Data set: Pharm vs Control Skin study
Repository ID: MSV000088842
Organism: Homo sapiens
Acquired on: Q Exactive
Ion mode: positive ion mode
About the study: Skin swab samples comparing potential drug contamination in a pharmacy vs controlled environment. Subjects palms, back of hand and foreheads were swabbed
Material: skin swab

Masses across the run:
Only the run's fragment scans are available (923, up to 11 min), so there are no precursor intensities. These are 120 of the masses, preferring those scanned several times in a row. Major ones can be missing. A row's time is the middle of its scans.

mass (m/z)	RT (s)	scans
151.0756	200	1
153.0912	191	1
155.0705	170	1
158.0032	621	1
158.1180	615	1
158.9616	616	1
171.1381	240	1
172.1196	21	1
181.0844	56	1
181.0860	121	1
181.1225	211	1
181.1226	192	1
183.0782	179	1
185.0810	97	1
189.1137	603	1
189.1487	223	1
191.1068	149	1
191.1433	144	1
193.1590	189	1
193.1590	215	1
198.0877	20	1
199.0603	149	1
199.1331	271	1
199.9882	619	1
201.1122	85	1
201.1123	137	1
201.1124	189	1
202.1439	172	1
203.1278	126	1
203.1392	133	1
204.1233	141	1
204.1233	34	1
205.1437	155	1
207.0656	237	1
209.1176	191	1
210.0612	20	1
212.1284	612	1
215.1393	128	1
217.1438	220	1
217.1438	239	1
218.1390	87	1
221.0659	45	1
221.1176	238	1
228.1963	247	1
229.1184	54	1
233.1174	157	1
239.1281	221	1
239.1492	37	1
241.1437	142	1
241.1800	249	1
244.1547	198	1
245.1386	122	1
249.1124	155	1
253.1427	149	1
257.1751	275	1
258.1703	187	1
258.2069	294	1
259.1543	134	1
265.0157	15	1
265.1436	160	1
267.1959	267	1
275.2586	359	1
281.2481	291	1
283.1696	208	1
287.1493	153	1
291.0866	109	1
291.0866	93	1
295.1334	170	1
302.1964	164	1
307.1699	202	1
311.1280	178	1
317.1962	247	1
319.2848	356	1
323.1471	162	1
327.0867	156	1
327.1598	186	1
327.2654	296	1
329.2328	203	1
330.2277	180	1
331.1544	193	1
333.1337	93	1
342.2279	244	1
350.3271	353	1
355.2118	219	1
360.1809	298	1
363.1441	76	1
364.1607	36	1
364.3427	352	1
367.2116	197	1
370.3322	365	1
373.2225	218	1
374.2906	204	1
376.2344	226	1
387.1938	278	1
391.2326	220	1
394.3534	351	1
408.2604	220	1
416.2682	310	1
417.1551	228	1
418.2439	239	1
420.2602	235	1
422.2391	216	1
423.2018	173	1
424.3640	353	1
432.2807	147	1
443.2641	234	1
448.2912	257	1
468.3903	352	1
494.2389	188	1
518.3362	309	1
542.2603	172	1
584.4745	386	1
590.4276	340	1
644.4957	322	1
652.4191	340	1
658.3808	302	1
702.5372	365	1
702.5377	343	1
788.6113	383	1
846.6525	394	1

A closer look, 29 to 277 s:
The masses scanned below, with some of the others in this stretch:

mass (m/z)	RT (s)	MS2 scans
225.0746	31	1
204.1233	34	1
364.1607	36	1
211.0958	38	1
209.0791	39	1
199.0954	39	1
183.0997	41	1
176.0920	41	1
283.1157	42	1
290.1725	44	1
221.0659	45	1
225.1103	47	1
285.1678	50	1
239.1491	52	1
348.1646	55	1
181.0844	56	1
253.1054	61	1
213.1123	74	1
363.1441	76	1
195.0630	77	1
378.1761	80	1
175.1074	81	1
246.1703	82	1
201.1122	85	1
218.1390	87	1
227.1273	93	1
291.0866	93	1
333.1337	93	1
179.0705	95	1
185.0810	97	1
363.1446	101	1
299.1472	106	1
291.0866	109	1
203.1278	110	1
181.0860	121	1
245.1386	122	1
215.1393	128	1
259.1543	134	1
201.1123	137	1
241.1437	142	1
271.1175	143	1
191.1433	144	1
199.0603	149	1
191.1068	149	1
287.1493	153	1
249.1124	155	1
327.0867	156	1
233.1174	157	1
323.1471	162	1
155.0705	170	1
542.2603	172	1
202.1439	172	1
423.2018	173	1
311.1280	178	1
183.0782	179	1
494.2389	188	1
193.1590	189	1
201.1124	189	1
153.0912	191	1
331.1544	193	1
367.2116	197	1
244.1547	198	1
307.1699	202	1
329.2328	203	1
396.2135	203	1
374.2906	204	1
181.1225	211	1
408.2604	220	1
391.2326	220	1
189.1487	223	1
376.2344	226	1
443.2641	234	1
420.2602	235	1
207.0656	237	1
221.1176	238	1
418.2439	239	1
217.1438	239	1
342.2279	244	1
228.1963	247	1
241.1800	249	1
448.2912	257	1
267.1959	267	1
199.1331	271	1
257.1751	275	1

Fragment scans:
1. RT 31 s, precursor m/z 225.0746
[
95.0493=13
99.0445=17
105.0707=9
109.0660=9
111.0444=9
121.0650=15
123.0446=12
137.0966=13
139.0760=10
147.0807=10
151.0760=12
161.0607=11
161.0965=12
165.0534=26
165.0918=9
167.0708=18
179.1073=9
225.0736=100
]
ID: Losses from the precursor: C2H4O2 to 165.0534. Fragments with one fitting formula: 167.0708 C9H11O3+, 151.0760 C9H11O2+, 139.0760 C8H11O2+, 137.0966 C9H13O+, 123.0446 C7H7O2+, 121.0650 C8H9O+, 111.0444 C6H7O2+, 99.0445 C5H7O2+, 95.0493 C6H7O+. Formula: undetermined. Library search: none.

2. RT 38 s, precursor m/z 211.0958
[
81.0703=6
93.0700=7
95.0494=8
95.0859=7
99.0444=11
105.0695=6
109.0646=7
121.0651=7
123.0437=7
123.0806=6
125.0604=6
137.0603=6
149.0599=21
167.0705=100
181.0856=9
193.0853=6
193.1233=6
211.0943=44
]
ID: Fragments with one fitting formula: 137.0603 C8H9O2+, 125.0604 C7H9O2+, 121.0651 C8H9O+, 109.0646 C7H9O+, 99.0444 C5H7O2+, 95.0859 C7H11+, 95.0494 C6H7O+, 93.0700 C7H9+, 81.0703 C6H9+. Formula: undetermined. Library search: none.

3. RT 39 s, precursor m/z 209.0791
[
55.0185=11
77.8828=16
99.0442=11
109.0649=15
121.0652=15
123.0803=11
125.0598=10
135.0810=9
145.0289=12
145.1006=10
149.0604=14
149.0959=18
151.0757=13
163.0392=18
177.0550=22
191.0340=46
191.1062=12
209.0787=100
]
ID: Tentative composition C9H14NaO4+. This ion alone may not settle the call.

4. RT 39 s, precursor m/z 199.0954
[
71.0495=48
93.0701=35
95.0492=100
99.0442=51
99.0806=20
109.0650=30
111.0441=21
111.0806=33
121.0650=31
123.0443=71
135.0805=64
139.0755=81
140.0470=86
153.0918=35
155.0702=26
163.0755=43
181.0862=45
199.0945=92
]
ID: Fragments with one fitting formula: 155.0702 C8H11O3+, 135.0805 C9H11O+, 123.0443 C7H7O2+, 121.0650 C8H9O+, 111.0806 C7H11O+, 111.0441 C6H7O2+, 109.0650 C7H9O+, 99.0806 C6H11O+, 99.0442 C5H7O2+, 95.0492 C6H7O+, 93.0701 C7H9+, 71.0495 C4H7O+. Formula: undetermined. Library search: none.

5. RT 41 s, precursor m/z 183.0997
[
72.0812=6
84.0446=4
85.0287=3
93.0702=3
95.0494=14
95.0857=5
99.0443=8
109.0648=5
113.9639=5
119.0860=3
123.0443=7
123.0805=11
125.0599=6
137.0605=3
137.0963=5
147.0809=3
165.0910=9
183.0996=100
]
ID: Tentative composition C6H11N6O+. A better scan would help confirm this.

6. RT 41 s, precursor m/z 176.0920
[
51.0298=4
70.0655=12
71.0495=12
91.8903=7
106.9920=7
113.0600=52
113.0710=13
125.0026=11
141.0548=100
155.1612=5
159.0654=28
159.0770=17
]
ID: C7H14NO4+; most likely C7H10O4 as [M+NH4]+. No structure assigned. Estimated probability 0.88.
Peak formulas, by exact mass: 71.0495 C4H7O+ | 113.0600 C6H9O2+ (loss of CH5NO2) | 141.0548 C7H9O3+ (loss of H2O + NH3) | 159.0654 C7H11O4+ (loss of NH3)

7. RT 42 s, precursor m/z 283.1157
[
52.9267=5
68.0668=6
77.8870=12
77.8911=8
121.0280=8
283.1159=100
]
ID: Tentative composition C12H20NaO6+.

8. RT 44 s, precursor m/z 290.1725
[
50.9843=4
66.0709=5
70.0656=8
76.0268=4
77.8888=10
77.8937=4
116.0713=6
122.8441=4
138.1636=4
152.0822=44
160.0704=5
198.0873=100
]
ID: Fragments with one fitting formula: 116.0713 C5H10NO2+, 70.0656 C4H8N+. Formula: undetermined. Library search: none.

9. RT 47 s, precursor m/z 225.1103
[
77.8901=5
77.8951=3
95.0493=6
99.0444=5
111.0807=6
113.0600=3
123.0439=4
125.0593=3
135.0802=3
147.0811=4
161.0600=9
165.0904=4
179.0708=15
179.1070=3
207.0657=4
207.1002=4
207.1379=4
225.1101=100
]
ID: Tentative composition C10H18NaO4+. This spectrum alone may not be enough to confirm it. Estimated probability 0.68.
Peak formulas, by exact mass: 95.0493 C6H7O+ | 99.0444 C5H7O2+ | 111.0807 C7H11O+ | 113.0600 C6H9O2+ | 123.0439 C7H7O2+ | 125.0593 C7H9O2+ | 135.0802 C9H11O+ | 147.0811 C10H11O+ | 165.0904 C10H13O2+ | 207.1002 C10H16NaO3+ (loss of H2O) | 225.1101 C10H18NaO4+ precursor

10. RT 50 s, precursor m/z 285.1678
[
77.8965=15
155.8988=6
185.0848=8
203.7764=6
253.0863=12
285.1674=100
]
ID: Tentative composition C13H26NaO5+. A better scan would help confirm this.

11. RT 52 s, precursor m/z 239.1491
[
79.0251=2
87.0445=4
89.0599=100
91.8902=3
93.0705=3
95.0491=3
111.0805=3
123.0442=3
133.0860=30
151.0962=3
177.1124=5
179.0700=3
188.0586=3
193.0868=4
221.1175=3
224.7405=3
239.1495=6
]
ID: Likely pentaethylene glycol, OCCOCCOCCOCCOCCO (C10H22O6, [M+H]+). Estimated probability 0.85. Likely class: Organooxygen compounds.
Chance of each structure for C10H22O6 [M+H]+: pentaethylene glycol, OCCOCCOCCOCCOCCO (0.85) | none of these (0.15)
Peak formulas, by exact mass: 87.0445 C4H7O2+ | 89.0599 C4H9O2+ (*CCOCCO) | 133.0860 C6H13O3+ (*CCOCCOCCO) | 177.1124 C8H17O4+ (*CCOCCOCCOCCO) | 239.1495 C10H23O6+ precursor

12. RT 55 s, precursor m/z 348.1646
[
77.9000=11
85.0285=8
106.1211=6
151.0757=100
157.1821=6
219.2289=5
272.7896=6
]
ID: Tentative composition C15H26NO8+. A better scan would help confirm this. Estimated probability 0.86.
Chance of each structure for C15H22O8 [M+NH4]+: 1-(p-Hydroxyphenyl)propylene glycol 4'-glucoside, CC(O)C(O)c1ccc(OC2OC(CO)C(O)C(O)C2O)cc1 (0.12) | none of these (0.88)
Peak formulas, by exact mass: 85.0285 C4H5O2+ | 151.0757 C9H11O2+

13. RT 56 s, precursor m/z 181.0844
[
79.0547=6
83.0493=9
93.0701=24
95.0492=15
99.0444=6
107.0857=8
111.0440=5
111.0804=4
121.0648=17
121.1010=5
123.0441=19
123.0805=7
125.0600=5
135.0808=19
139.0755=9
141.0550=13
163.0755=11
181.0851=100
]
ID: Tentative composition C8H14NaO3+. This spectrum alone may not be enough to confirm it. Estimated probability 0.62.
Peak formulas, by exact mass: 79.0547 C6H7+ | 83.0493 C5H7O+ (loss of C3H7NaO2) | 93.0701 C7H9+ | 95.0492 C6H7O+ | 99.0444 C5H7O2+ (loss of C3H7NaO) | 107.0857 C8H11+ | 111.0440 C6H7O2+ | 111.0804 C7H11O+ (loss of CH3NaO2) | 121.0648 C8H9O+ | 125.0600 C7H9O2+ | 139.0755 C8H11O2+ | 181.0851 C8H14NaO3+ precursor

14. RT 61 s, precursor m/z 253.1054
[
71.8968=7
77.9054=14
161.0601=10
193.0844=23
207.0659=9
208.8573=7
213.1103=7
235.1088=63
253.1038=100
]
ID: Tentative composition C11H18NaO5+. A better scan would help confirm this.

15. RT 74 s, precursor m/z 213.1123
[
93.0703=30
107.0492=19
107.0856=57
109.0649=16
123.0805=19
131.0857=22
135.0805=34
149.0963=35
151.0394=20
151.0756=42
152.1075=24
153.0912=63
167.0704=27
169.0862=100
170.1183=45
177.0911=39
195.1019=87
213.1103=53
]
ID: Losses from the precursor: H2O to 195.1019, 2 H2O to 177.0911, C2H4O2 to 153.0912, CH2O2 + H2O to 149.0963. Fragments with one fitting formula: 169.0862 C9H13O3+, 152.1075 C9H14NO+, 151.0756 C9H11O2+, 149.0963 C10H13O+, 135.0805 C9H11O+, 109.0649 C7H9O+, 107.0856 C8H11+, 107.0492 C7H7O+, 93.0703 C7H9+. Formula: undetermined. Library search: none.

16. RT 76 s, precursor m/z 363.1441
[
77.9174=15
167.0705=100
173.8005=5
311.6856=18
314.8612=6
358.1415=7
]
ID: C19H23O7+; most likely C19H22O7 as [M+H]+. No structure assigned. A better scan would help confirm this. Estimated probability 0.90.
Peak formulas, by exact mass: 167.0705 C9H11O3+

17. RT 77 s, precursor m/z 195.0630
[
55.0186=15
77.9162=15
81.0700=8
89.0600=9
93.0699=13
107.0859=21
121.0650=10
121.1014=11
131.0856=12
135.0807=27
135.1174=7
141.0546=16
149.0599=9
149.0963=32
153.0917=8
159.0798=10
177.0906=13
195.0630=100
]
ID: Tentative composition C8H12NaO4+. A better scan would help confirm this.

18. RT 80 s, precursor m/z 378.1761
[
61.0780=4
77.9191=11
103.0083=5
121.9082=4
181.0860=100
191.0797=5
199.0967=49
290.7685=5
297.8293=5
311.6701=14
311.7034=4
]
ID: Tentatively Deoxyloganic acid (Not validated), CC1CCC2C(C(=O)O)=COC(OC3OC(CO)C(O)C(O)C3O)C12 or a related isomer (C16H24O9, [M+NH4]+). Estimated probability 0.57.
Peak formulas, by exact mass: 181.0860 C10H13O3+ | 199.0967 C10H15O4+

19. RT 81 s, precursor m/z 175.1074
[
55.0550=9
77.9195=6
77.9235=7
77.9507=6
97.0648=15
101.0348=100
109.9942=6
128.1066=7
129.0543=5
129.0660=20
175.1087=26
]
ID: C7H15N2O3+; most likely C7H14N2O3 as [M+H]+. No structure assigned. A better scan would help confirm this. Estimated probability 0.78.
Chance of each structure for C7H14N2O3 [M+H]+: 4,5-diethoxyimidazolidin-2-one, CCOC1NC(=O)NC1OCC (0.24) | none of these (0.76)
Peak formulas, by exact mass: 55.0550 C4H7+ | 97.0648 C6H9O+ (loss of CH6N2O2) | 101.0348 C3H5N2O2+ (loss of C4H10O) | 129.0543 C6H9O3+ (loss of CH6N2) | 129.0660 C5H9N2O2+ (loss of C2H6O) | 175.1087 C7H15N2O3+ precursor

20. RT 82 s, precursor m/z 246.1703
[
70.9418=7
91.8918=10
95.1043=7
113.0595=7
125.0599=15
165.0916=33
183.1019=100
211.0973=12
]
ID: C12H24NO4+; most likely C12H20O4 as [M+NH4]+. No structure assigned. Estimated probability 0.89.
Peak formulas, by exact mass: 113.0595 C6H9O2+ | 125.0599 C7H9O2+ | 165.0916 C10H13O2+ | 183.1019 C10H15O3+

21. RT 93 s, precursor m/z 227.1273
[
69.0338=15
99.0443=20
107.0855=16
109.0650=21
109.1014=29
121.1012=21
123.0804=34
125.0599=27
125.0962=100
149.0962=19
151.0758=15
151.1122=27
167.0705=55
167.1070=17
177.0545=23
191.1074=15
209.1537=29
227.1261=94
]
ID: Losses from the precursor: 2 H2O to 191.1074, C2H4O2 to 167.1070. Ranked ion formulas (unconfirmed): C12H19O4+ 0.63. If C12H19O4+: peaks explained: 191.1074 C12H15O2+, 167.1070 C10H15O2+, 167.0705 C9H11O3+, 151.1122 C10H15O+, 151.0758 C9H11O2+, 149.0962 C10H13O+, 125.0962 C8H13O+, 125.0599 C7H9O2+, 121.1012 C9H13+, 109.1014 C8H13+, 109.0650 C7H9O+, 107.0855 C8H11+, 99.0443 C5H7O2+, 69.0338 C4H5O+. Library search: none. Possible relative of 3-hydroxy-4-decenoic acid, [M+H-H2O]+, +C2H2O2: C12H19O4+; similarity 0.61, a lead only.

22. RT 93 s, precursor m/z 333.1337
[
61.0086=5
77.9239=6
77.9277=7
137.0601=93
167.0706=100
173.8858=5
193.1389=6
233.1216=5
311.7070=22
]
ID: Tentative composition C18H21O6+. Estimated probability 0.84.
Peak formulas, by exact mass: 137.0601 C8H9O2+ | 167.0706 C9H11O3+

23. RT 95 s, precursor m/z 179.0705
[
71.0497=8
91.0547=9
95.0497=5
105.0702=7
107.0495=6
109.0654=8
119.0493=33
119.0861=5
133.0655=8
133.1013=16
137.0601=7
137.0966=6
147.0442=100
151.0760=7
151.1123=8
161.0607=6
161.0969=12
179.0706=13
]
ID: Tentatively Methyl 4-hydroxycinnamate, COC(=O)C=Cc1ccc(O)cc1 or a related isomer (C10H10O3, [M+H]+). Estimated probability 0.53.
Chance of each structure for C10H10O3 [M+H]+: Methyl 4-hydroxycinnamate, COC(=O)C=Cc1ccc(O)cc1 (0.39) | Coniferyl aldehyde, COc1cc(C=CC=O)ccc1O (0.07) | none of these (0.54)
Peak formulas, by exact mass: 71.0497 C4H7O+ | 91.0547 C7H7+ (loss of C3H4O3) | 95.0497 C6H7O+ (loss of C4H4O2) | 105.0702 C8H9+ (loss of C2H2O3) | 107.0495 C7H7O+ (loss of C3H4O2) | 109.0654 C7H9O+ (loss of C3H2O2) | 119.0493 C8H7O+ (loss of C2H4O2) | 133.0655 C9H9O+ (loss of CH2O2) | 137.0601 C8H9O2+ (loss of C2H2O) | 147.0442 C9H7O2+ (loss of CH4O) | 151.0760 C9H11O2+ (loss of CO) | 161.0607 C10H9O2+ (loss of H2O) | 179.0706 C10H11O3+ precursor

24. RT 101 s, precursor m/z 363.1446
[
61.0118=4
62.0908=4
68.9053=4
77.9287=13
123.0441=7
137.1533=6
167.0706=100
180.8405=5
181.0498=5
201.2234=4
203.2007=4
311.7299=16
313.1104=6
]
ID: C19H23O7+; most likely C19H22O7 as [M+H]+. No structure assigned. A better scan would help confirm this. Estimated probability 0.91.
Peak formulas, by exact mass: 123.0441 C7H7O2+ | 167.0706 C9H11O3+ | 181.0498 C9H9O4+

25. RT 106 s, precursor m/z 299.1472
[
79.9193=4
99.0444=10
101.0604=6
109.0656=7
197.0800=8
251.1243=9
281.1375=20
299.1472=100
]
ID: The ion is C13H24NaO6+. A better scan would help confirm this.

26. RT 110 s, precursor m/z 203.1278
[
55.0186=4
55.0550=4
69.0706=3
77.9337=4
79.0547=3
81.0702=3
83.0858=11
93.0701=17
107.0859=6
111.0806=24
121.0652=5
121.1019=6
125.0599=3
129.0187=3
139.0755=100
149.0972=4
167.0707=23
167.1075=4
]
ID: Tentatively Sebacic acid, O=C(O)CCCCCCCCC(=O)O or a related isomer (C10H18O4, [M+H]+). Estimated probability 0.53.
Chance of each structure for C10H18O4 [M+H]+: Sebacic acid, O=C(O)CCCCCCCCC(=O)O (0.44) | none of these (0.56)
Peak formulas, by exact mass: 83.0858 C6H11+ | 93.0701 C7H9+ | 107.0859 C8H11+ | 111.0806 C7H11O+ (loss of C3H8O3) | 121.0652 C8H9O+ | 121.1019 C9H13+ | 139.0755 C8H11O2+

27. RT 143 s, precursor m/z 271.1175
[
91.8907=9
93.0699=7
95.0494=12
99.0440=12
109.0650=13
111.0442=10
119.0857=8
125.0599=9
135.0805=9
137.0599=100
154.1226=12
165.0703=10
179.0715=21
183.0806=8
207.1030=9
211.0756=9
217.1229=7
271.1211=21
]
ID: Losses from the precursor: C6H10O5 to 109.0650. Fragments with one fitting formula: 135.0805 C9H11O+, 125.0599 C7H9O2+, 119.0857 C9H11+, 111.0442 C6H7O2+, 109.0650 C7H9O+, 99.0440 C5H7O2+, 95.0494 C6H7O+, 93.0699 C7H9+. Formula: undetermined. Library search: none.

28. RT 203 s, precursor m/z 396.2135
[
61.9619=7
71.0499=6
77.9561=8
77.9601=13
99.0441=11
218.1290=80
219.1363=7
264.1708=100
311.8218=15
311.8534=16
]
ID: Losses from the precursor: C5H8O4 to 264.1708. Fragments with one fitting formula: 99.0441 C5H7O2+. Ranked ion formulas (unconfirmed): C19H30N3O6+ 0.33. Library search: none.

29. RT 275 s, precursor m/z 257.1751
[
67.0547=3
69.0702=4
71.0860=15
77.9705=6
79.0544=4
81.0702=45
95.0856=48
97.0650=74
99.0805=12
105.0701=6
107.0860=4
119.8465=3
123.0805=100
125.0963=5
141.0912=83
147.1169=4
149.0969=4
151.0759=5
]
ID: C14H25O4+; most likely C14H24O4 as [M+H]+. No structure assigned. Estimated probability 0.81.
Peak formulas, by exact mass: 69.0702 C5H9+ | 71.0860 C5H11+ | 79.0544 C6H7+ | 81.0702 C6H9+ | 95.0856 C7H11+ | 97.0650 C6H9O+ | 99.0805 C6H11O+ | 105.0701 C8H9+ | 125.0963 C8H13O+ | 141.0912 C8H13O2+

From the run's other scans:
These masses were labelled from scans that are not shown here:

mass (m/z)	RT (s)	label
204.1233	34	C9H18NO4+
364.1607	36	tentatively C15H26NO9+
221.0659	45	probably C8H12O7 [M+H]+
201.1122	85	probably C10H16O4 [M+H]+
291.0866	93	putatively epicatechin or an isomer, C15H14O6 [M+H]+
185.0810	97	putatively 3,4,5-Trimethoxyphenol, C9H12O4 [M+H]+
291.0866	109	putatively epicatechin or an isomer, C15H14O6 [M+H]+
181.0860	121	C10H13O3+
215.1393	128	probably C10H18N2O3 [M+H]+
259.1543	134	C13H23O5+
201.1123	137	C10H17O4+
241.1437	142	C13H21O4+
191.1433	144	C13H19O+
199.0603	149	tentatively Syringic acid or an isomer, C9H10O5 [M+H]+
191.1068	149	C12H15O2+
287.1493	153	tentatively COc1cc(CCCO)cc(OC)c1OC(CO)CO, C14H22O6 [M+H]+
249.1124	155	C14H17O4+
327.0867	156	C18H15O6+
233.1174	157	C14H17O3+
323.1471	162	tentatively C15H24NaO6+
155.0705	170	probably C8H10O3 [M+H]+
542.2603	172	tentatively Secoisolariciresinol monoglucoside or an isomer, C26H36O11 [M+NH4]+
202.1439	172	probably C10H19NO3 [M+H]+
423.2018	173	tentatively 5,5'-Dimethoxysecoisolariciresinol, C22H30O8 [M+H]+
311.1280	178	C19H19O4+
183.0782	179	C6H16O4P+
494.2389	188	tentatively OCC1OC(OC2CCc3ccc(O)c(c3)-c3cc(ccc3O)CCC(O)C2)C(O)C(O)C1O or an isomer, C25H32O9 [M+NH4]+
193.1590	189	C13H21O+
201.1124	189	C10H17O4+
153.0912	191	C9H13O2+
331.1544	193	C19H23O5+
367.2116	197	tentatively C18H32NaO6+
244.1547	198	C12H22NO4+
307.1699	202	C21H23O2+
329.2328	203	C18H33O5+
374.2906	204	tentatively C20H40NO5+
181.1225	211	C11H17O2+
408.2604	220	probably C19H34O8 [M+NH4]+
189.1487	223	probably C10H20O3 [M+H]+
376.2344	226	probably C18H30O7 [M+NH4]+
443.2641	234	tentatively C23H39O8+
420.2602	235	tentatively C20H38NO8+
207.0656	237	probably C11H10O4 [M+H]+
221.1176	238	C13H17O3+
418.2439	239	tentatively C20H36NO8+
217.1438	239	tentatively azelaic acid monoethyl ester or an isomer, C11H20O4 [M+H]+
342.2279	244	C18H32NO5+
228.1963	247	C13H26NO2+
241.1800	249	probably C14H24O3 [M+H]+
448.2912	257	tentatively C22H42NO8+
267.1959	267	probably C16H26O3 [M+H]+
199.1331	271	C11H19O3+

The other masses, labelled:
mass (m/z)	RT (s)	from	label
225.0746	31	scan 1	no label
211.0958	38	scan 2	no label
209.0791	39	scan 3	tentatively C9H14NaO4+
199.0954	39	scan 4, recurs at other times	no label (perhaps background, or a peak's tail)
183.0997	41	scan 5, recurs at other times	tentatively C6H11N6O+ (perhaps background, or a peak's tail)
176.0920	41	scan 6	probably C7H10O4 [M+NH4]+
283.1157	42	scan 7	tentatively C12H20NaO6+
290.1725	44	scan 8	no label
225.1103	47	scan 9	tentatively C10H18NaO4+
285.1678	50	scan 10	tentatively C13H26NaO5+
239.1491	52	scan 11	likely pentaethylene glycol, C10H22O6 [M+H]+, usually a lab contaminant
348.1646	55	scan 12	tentatively C15H26NO8+
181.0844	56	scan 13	tentatively C8H14NaO3+
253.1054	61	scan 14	tentatively C11H18NaO5+
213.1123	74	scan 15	no label
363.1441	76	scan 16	probably C19H22O7 [M+H]+
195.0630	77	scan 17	tentatively C8H12NaO4+
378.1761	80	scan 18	tentatively Deoxyloganic acid (Not validated) or an isomer, C16H24O9 [M+NH4]+
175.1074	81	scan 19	probably C7H14N2O3 [M+H]+
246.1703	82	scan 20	probably C12H20O4 [M+NH4]+
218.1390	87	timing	probably [M+NH4]+ of the molecule that gives 201.1122 (C10H16O4)
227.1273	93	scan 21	no label
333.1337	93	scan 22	tentatively C18H21O6+
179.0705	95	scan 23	tentatively Methyl 4-hydroxycinnamate or an isomer, C10H10O3 [M+H]+
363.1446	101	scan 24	probably C19H22O7 [M+H]+
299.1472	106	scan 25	probably C13H24NaO6+
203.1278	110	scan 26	tentatively Sebacic acid or an isomer, C10H18O4 [M+H]+
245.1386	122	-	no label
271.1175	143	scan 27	no label
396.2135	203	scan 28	no label
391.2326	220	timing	probably [M+H]+ of the molecule that gives 408.2604 (C19H34O8)
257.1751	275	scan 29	probably C14H24O4 [M+H]+

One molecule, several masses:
- At 85 s, 2 masses probably come from one molecule, C10H16O4: 201.1122 [M+H]+ and 218.1390 [M+NH4]+.
- At 220 s, 2 masses probably come from one molecule, C19H34O8: 408.2604 [M+NH4]+ and 391.2326 [M+H]+.